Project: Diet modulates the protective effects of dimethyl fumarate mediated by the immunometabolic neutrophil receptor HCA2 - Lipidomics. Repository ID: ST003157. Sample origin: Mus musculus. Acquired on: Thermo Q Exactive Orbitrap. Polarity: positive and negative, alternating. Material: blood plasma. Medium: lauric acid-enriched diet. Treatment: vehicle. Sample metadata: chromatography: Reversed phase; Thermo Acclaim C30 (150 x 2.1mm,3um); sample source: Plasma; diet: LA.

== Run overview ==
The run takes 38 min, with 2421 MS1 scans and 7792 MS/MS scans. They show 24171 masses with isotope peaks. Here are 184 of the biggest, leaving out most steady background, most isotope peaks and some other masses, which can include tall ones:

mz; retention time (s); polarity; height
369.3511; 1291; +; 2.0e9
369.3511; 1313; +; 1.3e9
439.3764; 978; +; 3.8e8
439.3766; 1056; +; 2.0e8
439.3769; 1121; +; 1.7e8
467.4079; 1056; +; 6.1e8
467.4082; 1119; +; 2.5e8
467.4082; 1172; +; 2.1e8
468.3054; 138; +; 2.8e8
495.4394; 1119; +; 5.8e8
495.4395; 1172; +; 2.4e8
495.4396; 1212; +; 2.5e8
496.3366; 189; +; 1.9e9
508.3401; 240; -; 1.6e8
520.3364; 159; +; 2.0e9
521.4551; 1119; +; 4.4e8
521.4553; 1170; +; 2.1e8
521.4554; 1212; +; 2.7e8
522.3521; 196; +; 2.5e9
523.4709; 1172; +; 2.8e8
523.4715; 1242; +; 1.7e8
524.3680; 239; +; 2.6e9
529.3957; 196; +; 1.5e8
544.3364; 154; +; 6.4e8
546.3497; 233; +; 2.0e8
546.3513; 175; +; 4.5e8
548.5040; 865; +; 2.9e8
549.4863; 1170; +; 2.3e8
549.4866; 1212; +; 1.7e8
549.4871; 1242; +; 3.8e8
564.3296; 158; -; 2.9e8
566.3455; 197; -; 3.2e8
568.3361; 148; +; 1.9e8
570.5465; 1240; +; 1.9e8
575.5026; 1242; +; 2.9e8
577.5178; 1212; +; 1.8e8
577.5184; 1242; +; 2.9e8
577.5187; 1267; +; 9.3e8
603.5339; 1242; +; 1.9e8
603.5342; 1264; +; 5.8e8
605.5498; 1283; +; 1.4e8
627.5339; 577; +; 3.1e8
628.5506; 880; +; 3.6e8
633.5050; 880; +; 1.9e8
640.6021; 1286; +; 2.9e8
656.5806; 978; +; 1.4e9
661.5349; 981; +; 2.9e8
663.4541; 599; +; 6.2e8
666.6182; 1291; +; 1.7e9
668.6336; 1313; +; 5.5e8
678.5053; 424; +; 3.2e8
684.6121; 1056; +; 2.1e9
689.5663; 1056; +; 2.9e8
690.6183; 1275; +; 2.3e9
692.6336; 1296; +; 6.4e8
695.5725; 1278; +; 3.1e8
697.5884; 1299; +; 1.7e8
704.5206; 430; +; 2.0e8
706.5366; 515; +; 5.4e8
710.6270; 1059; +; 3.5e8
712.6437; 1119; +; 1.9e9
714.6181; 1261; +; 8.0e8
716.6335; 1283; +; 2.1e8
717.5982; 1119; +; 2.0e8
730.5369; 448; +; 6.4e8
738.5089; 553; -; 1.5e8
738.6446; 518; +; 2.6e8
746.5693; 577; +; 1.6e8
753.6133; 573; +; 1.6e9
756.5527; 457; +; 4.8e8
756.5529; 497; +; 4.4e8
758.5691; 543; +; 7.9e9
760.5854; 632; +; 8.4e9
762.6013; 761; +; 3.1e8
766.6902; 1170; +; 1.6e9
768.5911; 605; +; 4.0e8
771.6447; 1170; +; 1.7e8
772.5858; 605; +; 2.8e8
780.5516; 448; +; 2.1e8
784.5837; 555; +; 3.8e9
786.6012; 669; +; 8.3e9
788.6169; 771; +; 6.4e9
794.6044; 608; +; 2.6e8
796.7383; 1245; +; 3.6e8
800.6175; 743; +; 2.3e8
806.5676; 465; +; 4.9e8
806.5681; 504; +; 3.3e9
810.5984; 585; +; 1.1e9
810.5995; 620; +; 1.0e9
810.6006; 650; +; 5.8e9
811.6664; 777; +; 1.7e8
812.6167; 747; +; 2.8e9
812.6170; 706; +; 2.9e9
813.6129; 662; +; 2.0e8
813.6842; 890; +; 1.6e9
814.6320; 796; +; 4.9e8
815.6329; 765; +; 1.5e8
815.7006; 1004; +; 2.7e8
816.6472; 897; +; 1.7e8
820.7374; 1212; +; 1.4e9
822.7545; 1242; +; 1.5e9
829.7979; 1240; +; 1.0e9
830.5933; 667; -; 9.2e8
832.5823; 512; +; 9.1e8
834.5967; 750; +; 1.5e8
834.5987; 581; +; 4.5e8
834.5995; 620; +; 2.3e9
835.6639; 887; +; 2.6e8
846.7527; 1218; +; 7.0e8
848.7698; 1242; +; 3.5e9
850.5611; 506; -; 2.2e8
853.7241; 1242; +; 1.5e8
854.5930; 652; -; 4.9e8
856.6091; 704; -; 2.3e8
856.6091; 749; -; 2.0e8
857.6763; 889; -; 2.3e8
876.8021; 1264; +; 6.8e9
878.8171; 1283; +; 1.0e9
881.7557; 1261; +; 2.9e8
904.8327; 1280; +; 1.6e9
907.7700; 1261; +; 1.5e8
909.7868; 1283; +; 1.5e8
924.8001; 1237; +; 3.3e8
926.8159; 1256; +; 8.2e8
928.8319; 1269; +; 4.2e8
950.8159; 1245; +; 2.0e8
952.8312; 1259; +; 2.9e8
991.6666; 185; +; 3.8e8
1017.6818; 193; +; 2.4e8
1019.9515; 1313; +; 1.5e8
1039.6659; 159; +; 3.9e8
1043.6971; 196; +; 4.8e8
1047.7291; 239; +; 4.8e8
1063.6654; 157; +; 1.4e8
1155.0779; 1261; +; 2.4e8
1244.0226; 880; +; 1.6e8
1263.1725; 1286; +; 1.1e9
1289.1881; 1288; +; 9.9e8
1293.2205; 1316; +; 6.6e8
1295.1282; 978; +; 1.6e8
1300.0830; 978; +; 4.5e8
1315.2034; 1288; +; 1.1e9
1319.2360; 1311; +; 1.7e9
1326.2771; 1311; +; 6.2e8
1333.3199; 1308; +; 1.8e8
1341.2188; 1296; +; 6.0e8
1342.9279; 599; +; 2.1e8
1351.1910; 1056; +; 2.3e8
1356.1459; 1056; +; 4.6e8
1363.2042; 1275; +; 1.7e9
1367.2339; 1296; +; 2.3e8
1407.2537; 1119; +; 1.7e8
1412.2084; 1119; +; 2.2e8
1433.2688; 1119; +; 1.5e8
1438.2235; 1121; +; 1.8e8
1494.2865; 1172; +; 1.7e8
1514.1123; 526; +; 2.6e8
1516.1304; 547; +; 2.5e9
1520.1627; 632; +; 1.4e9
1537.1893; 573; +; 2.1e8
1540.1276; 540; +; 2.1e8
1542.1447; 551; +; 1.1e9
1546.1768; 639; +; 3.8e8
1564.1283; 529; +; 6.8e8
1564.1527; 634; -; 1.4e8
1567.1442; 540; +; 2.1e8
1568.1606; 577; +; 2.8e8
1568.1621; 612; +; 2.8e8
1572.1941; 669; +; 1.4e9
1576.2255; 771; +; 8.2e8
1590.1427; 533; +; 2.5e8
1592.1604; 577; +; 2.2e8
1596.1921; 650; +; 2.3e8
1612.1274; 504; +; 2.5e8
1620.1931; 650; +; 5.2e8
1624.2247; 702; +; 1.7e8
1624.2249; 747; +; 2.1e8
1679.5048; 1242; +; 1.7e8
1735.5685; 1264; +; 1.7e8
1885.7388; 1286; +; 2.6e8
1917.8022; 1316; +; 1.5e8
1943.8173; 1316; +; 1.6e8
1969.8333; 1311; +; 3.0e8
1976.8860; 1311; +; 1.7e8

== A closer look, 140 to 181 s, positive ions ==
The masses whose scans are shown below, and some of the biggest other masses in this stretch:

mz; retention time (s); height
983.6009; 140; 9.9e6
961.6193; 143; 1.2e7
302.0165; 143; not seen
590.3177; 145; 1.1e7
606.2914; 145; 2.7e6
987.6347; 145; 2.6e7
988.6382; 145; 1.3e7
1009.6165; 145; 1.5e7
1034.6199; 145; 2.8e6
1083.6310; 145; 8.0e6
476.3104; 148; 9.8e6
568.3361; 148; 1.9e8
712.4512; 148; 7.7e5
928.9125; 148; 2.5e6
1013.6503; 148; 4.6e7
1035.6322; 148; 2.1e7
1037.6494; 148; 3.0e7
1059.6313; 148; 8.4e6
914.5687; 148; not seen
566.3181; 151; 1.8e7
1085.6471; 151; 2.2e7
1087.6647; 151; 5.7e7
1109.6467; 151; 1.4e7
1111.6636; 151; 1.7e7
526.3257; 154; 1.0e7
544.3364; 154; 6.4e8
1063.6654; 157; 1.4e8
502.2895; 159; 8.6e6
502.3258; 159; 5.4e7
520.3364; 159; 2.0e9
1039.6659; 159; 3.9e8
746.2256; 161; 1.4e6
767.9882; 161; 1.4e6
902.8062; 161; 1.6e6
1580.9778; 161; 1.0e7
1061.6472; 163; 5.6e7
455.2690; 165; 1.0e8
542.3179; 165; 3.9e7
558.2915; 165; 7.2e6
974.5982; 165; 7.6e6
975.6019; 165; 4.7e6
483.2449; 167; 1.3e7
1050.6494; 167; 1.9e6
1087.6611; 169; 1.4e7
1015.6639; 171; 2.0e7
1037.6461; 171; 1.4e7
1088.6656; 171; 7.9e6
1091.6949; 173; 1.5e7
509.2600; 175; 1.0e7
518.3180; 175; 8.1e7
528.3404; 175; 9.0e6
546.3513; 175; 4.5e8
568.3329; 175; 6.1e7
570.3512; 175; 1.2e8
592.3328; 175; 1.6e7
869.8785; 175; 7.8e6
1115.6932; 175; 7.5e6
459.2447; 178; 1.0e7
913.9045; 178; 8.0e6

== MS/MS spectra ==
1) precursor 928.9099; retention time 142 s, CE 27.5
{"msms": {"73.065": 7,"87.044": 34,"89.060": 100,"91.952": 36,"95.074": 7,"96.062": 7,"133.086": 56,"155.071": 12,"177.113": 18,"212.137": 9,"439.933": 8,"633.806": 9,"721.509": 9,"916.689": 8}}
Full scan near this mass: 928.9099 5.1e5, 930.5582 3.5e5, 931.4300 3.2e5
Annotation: Small ions: 89.060 C4H9O2+, 87.044 C4H7O2+. Possible markers: 89.060 (polyethylene glycol unit). No confident formula. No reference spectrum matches.

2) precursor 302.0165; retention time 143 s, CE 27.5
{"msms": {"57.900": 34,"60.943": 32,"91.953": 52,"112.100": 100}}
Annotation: Likely inorganic or metal-containing ion.

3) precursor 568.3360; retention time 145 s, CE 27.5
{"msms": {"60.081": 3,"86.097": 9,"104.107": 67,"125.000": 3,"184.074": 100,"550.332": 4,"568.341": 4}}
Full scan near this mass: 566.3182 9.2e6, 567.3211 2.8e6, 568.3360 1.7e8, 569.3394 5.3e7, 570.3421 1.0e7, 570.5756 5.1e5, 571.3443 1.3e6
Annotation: Lipid: LPC 22:6 (C30H50NO7P, [M+H]+).
Assigned peaks: 568.341 C30H51NO7P+ precursor; 550.332 C30H49NO6P+ (loss of H2O); 184.074 C5H15NO4P+; 104.107 C5H14NO+; 86.097 C5H12N+

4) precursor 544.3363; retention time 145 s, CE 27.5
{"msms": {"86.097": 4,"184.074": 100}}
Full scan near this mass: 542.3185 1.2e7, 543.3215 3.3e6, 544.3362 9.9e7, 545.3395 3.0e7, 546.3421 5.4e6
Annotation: Tentatively the lipid LPC 20:4 (C28H50NO7P, [M+H]+).
Assigned peaks: 184.074 C5H15NO4P+; 86.097 C5H12N+

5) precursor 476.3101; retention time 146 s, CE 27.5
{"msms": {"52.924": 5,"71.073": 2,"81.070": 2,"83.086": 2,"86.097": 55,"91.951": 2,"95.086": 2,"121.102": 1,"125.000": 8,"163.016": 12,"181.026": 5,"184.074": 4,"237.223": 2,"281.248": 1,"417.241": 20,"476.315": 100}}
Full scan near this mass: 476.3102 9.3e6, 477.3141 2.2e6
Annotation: Neutral losses: C3H9N to 417.241. Small ions: 86.097 C5H12N+. Candidate ion formulas, none certain: C24H47NO6P+, score 0.15. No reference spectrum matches.

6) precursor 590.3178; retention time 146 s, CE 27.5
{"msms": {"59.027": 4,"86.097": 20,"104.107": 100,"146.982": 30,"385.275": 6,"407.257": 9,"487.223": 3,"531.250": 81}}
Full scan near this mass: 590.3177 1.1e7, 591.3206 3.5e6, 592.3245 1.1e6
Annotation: Comes out with scan 3, and together they fit one molecule, C30H50NO7P, as [M+H]+ there and [M+Na]+ here. Tentatively the lipid LPC 22:6 (C30H50NO7P, [M+Na]+).
Assigned peaks: 531.250 C27H41NaO7P+ (loss of C3H9N); 146.982 C2H5NaO4P+; 104.107 C5H14NO+; 86.097 C5H12N+

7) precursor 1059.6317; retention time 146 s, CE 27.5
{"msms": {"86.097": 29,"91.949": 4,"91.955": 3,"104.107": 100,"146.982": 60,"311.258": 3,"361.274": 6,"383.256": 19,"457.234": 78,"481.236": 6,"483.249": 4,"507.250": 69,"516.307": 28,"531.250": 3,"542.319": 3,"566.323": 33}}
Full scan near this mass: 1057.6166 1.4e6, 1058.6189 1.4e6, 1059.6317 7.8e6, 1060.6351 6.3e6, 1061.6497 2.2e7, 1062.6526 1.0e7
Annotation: Small ions: 104.107 C5H14NO+, 86.097 C5H12N+. Possible markers: 104.107 (choline). No confident formula. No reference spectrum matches.

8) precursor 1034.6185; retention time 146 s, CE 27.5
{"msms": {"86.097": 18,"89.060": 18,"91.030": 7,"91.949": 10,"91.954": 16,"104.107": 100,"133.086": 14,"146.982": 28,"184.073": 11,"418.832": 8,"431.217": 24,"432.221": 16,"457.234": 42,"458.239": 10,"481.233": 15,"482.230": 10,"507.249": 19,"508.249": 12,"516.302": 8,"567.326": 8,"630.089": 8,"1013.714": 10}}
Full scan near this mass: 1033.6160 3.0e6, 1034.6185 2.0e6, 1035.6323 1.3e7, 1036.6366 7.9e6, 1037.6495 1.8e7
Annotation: Small ions: 104.107 C5H14NO+, 89.060 C4H9O2+, 86.097 C5H12N+. Possible markers: 104.107 (choline), 89.060 (polyethylene glycol unit). No confident formula. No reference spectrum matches.

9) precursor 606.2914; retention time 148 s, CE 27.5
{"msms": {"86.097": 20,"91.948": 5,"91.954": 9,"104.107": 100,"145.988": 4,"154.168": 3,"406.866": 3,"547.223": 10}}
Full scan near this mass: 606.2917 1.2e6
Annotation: Comes out with scan 3, and the two masses fit one molecule, C30H50NO7P, as [M+H]+ there and [M+K]+ here. Tentatively the lipid LPC 22:6 (C30H50NO7P, [M+K]+). Another ion of the same compound would help confirm this.
Assigned peaks: 547.223 C27H41KO7P+ (loss of C3H9N); 104.107 C5H14NO+; 86.097 C5H12N+

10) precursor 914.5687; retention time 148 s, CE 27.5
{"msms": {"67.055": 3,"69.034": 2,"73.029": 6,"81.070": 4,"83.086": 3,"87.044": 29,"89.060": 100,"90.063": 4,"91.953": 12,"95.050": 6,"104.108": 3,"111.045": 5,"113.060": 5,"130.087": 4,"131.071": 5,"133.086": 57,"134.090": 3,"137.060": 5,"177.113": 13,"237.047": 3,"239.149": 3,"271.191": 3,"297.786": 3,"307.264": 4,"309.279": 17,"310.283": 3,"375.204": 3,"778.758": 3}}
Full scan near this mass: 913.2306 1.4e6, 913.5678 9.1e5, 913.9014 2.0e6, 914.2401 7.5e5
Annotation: Small ions: 89.060 C4H9O2+, 87.044 C4H7O2+, 73.029 C3H5O2+. Possible markers: 89.060 (polyethylene glycol unit). No confident formula. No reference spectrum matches.

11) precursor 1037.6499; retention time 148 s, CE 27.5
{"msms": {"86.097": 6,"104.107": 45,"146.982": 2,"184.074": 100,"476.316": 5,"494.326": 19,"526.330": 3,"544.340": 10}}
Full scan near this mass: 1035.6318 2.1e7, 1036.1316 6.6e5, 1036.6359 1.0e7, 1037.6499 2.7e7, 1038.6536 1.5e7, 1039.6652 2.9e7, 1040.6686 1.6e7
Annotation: Small ions: 104.107 C5H14NO+, 86.097 C5H12N+. Possible markers: 104.107 (choline). No confident formula. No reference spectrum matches.

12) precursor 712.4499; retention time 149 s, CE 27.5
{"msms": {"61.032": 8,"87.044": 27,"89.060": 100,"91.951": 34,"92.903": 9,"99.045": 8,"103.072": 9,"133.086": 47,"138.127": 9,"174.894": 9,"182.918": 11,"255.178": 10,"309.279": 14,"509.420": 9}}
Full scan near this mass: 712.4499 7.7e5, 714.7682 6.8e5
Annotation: Small ions: 89.060 C4H9O2+, 87.044 C4H7O2+. Possible markers: 89.060 (polyethylene glycol unit). No confident formula. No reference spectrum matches.

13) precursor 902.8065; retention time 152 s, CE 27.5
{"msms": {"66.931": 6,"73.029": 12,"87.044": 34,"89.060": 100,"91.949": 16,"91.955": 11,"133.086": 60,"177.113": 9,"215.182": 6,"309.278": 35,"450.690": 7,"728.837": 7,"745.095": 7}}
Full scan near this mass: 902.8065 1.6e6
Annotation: Small ions: 89.060 C4H9O2+, 87.044 C4H7O2+, 73.029 C3H5O2+. Possible markers: 89.060 (polyethylene glycol unit). No confident formula. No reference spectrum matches.

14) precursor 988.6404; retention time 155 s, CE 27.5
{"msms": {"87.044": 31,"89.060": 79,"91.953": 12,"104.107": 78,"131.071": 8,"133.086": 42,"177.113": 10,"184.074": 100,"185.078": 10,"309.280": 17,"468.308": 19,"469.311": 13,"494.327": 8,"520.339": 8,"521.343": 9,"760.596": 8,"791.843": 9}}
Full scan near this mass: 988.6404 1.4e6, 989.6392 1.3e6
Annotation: Tentative composition C48H97N2O14P2+. What was isolated is the M+1 isotope of that ion.

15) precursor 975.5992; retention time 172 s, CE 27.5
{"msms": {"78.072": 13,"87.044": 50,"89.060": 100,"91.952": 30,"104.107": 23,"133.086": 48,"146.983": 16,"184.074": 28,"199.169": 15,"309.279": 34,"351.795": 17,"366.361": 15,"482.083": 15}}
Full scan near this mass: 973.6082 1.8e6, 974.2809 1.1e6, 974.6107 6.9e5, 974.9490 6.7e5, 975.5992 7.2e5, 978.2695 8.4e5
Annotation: Small ions: 104.107 C5H14NO+, 89.060 C4H9O2+, 87.044 C4H7O2+. Possible markers: 104.107 (choline), 89.060 (polyethylene glycol unit). No confident formula. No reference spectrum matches.

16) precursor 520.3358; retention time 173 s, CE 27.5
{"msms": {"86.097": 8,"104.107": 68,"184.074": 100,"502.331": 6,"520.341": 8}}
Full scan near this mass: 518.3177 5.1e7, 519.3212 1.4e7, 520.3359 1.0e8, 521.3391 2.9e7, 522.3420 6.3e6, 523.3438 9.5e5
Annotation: Tentatively the lipid LPC 18:2 (C26H50NO7P, [M+H]+).
Assigned peaks: 520.341 C26H51NO7P+ precursor; 502.331 C26H49NO6P+ (loss of H2O); 184.074 C5H15NO4P+; 104.107 C5H14NO+; 86.097 C5H12N+

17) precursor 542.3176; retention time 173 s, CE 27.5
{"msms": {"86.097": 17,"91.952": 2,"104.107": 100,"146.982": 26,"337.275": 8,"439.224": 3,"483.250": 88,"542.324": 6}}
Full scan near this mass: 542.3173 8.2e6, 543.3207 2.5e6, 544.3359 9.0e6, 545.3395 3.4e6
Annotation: Ion C26H50NNaO7P+, likely [M+Na]+ of C26H50NO7P; structure open. Likely class: Glycerophospholipids.
Assigned peaks: 542.324 C26H50NNaO7P+ precursor; 483.250 C23H41NaO7P+ (loss of C3H9N); 146.982 C2H5NaO4P+; 104.107 C5H14NO+; 86.097 C5H12N+

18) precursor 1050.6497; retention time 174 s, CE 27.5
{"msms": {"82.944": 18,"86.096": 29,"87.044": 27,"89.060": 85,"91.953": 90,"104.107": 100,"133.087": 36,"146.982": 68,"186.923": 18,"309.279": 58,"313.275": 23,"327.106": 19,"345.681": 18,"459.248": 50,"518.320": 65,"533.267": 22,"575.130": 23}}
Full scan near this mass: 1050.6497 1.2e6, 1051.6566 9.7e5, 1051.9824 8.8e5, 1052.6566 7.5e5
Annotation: Small ions: 104.107 C5H14NO+, 89.060 C4H9O2+, 87.044 C4H7O2+, 86.096 C5H12N+. Possible markers: 104.107 (choline), 89.060 (polyethylene glycol unit), 86.096 (leucine or isoleucine immonium). No confident formula. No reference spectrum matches.

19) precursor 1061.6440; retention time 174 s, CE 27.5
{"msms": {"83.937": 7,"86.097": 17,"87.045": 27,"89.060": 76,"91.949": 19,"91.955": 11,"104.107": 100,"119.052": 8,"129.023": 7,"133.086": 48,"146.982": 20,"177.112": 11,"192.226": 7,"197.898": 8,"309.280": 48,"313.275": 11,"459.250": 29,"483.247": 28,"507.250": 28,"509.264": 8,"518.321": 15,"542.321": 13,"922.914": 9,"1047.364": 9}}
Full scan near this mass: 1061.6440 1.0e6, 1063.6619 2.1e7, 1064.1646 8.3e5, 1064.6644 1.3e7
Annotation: Elutes with scan 17, and together they fit one molecule, C26H50NO7P, as [M+Na]+ there and [2M+Na]+ here. Likely the lipid LPC 18:2 (C26H50NO7P, [2M+Na]+). Another ion of the same compound would help confirm this.
Assigned peaks: 104.107 C5H14NO+; 87.045 C4H7O2+; 86.097 C5H12N+

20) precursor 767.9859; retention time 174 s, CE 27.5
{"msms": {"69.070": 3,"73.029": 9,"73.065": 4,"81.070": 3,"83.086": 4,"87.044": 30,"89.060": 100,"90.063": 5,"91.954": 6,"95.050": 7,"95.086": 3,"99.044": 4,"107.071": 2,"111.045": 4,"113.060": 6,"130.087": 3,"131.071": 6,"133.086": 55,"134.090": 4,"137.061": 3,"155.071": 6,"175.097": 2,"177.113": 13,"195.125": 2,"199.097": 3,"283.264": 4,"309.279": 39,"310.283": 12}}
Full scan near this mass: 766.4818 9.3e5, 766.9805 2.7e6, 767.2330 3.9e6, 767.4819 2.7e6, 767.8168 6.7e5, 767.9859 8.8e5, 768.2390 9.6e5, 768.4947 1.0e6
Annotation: Small ions: 89.060 C4H9O2+, 87.044 C4H7O2+, 73.029 C3H5O2+. Possible markers: 89.060 (polyethylene glycol unit). No confident formula. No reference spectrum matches. The spectrum may be mixed.

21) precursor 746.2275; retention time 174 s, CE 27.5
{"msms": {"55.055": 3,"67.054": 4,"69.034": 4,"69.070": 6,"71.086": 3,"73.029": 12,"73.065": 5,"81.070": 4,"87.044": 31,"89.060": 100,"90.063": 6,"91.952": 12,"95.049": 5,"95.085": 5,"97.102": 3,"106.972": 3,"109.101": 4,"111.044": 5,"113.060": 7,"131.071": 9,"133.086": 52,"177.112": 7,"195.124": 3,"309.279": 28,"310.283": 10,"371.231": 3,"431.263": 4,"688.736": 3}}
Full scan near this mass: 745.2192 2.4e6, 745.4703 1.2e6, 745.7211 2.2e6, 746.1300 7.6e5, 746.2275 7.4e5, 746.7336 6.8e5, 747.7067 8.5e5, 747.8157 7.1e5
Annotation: Small ions: 89.060 C4H9O2+, 87.044 C4H7O2+, 73.029 C3H5O2+, 69.070 C5H9+. Possible markers: 89.060 (polyethylene glycol unit). Candidate ion formulas, none certain: C35H40NO17+, score 0.15. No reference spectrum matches. The spectrum may be mixed.

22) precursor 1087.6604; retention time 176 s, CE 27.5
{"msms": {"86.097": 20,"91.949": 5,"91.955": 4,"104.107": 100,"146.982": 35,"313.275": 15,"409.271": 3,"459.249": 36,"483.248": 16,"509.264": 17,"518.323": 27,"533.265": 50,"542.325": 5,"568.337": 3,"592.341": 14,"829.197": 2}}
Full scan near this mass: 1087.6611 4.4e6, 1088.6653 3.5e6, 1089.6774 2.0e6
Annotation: Tentative composition C56H101N2O14P2+. Another ion of the same compound would help confirm this.
Assigned peaks: 313.275 C19H37O3+; 104.107 C5H14NO+; 86.097 C5H12N+

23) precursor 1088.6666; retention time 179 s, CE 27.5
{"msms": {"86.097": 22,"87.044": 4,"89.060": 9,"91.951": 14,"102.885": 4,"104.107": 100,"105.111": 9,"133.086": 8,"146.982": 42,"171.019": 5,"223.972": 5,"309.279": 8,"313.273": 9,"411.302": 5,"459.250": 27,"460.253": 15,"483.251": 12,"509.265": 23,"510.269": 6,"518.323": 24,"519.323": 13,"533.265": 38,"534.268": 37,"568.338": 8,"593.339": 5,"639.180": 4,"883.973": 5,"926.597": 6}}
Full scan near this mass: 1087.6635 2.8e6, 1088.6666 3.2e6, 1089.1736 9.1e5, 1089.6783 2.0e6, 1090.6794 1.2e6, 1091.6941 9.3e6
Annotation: Small ions: 104.107 C5H14NO+, 89.060 C4H9O2+, 86.097 C5H12N+. Possible markers: 104.107 (choline), 86.097 (leucine or isoleucine immonium). No confident formula. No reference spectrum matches.

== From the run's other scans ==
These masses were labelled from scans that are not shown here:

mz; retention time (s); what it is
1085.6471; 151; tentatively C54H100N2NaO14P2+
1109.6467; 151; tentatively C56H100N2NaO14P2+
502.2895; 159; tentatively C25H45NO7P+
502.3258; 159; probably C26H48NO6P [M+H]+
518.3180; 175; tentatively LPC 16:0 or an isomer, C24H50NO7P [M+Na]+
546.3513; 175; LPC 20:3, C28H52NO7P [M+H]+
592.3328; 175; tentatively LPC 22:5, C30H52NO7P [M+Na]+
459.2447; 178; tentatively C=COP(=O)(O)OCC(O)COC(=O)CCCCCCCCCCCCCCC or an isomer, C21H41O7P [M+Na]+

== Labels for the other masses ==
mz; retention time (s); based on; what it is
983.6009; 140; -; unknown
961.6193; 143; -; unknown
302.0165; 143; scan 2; probably an inorganic or metal-containing ion (not in the survey scan, so doubtful)
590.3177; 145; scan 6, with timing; probably [M+Na]+ of the molecule that gives 568.3361 (LPC 22:6)
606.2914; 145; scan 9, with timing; probably [M+K]+ of the molecule that gives 568.3361 (LPC 22:6)
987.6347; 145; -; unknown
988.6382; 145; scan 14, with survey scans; probably an isotope peak of 987.6347
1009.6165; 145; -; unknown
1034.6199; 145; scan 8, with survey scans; probably an isotope peak of 1033.6157
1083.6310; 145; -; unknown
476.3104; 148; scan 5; unknown
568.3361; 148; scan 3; LPC 22:6, C30H50NO7P [M+H]+
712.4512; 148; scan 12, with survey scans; probably an isotope peak of 711.9481
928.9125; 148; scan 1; unknown
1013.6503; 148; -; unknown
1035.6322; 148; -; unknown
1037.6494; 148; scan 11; unknown
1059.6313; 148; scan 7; unknown
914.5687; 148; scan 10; unknown
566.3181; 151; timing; probably [M+Na]+ of the molecule that gives 544.3364 (tentatively LPC 20:4)
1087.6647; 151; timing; probably [2M+H]+ of the molecule that gives 544.3364 (tentatively LPC 20:4)
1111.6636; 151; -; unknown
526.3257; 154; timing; probably [M+H-H2O]+ of the molecule that gives 544.3364 (tentatively LPC 20:4)
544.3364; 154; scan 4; tentatively LPC 20:4, C28H50NO7P [M+H]+
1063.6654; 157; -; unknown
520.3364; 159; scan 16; tentatively LPC 18:2, C26H50NO7P [M+H]+
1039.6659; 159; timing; probably [2M+H]+ of the molecule that gives 1061.6472 (likely LPC 18:2)
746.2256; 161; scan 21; unknown
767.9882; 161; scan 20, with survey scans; probably an isotope peak of 766.9816
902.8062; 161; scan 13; unknown
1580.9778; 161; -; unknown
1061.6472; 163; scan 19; likely LPC 18:2, C26H50NO7P [2M+Na]+
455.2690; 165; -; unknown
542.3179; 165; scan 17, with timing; probably [M+Na]+ of the molecule that gives 1061.6472 (likely LPC 18:2)
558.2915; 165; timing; probably [M+K]+ of the molecule that gives 1061.6472 (likely LPC 18:2)
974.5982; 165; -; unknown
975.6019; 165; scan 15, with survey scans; probably an isotope peak of 974.5982
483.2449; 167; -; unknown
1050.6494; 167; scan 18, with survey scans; probably an isotope peak of 1049.6454
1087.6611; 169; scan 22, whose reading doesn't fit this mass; unknown
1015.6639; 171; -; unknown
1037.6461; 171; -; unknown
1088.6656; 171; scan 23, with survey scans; probably an isotope peak of 1087.6611
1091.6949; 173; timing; probably [2M+H]+ of the molecule that gives 546.3513 (LPC 20:3)
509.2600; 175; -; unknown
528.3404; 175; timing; probably [M+H-H2O]+ of the molecule that gives 546.3513 (LPC 20:3)
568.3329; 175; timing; probably [M+Na]+ of the molecule that gives 546.3513 (LPC 20:3)
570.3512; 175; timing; probably [M+H]+ of the molecule that gives 592.3328 (tentatively LPC 22:5)
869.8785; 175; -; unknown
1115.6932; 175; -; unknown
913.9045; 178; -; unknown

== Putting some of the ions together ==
- At 148 s, 3 masses probably come from one molecule, LPC 22:6 (C30H50NO7P): 568.3361 [M+H]+, 590.3177 [M+Na]+ and 606.2914 [M+K]+.
- At 154 s, 4 masses probably come from one molecule, tentatively LPC 20:4 (C28H50NO7P): 544.3364 [M+H]+, 566.3181 [M+Na]+, 526.3257 [M+H-H2O]+ and 1087.6647 [2M+H]+.
- At 163 s, 4 masses probably come from one molecule, likely LPC 18:2 (C26H50NO7P): 1061.6472 [2M+Na]+, 542.3179 [M+Na]+, 558.2915 [M+K]+ and 1039.6659 [2M+H]+.
- At 175 s, 4 masses probably come from one molecule, LPC 20:3 (C28H52NO7P): 546.3513 [M+H]+, 568.3329 [M+Na]+, 528.3404 [M+H-H2O]+ and 1091.6949 [2M+H]+.
- At 175 s, 2 masses probably come from one molecule, tentatively LPC 22:5 (C30H52NO7P): 592.3328 [M+Na]+ and 570.3512 [M+H]+.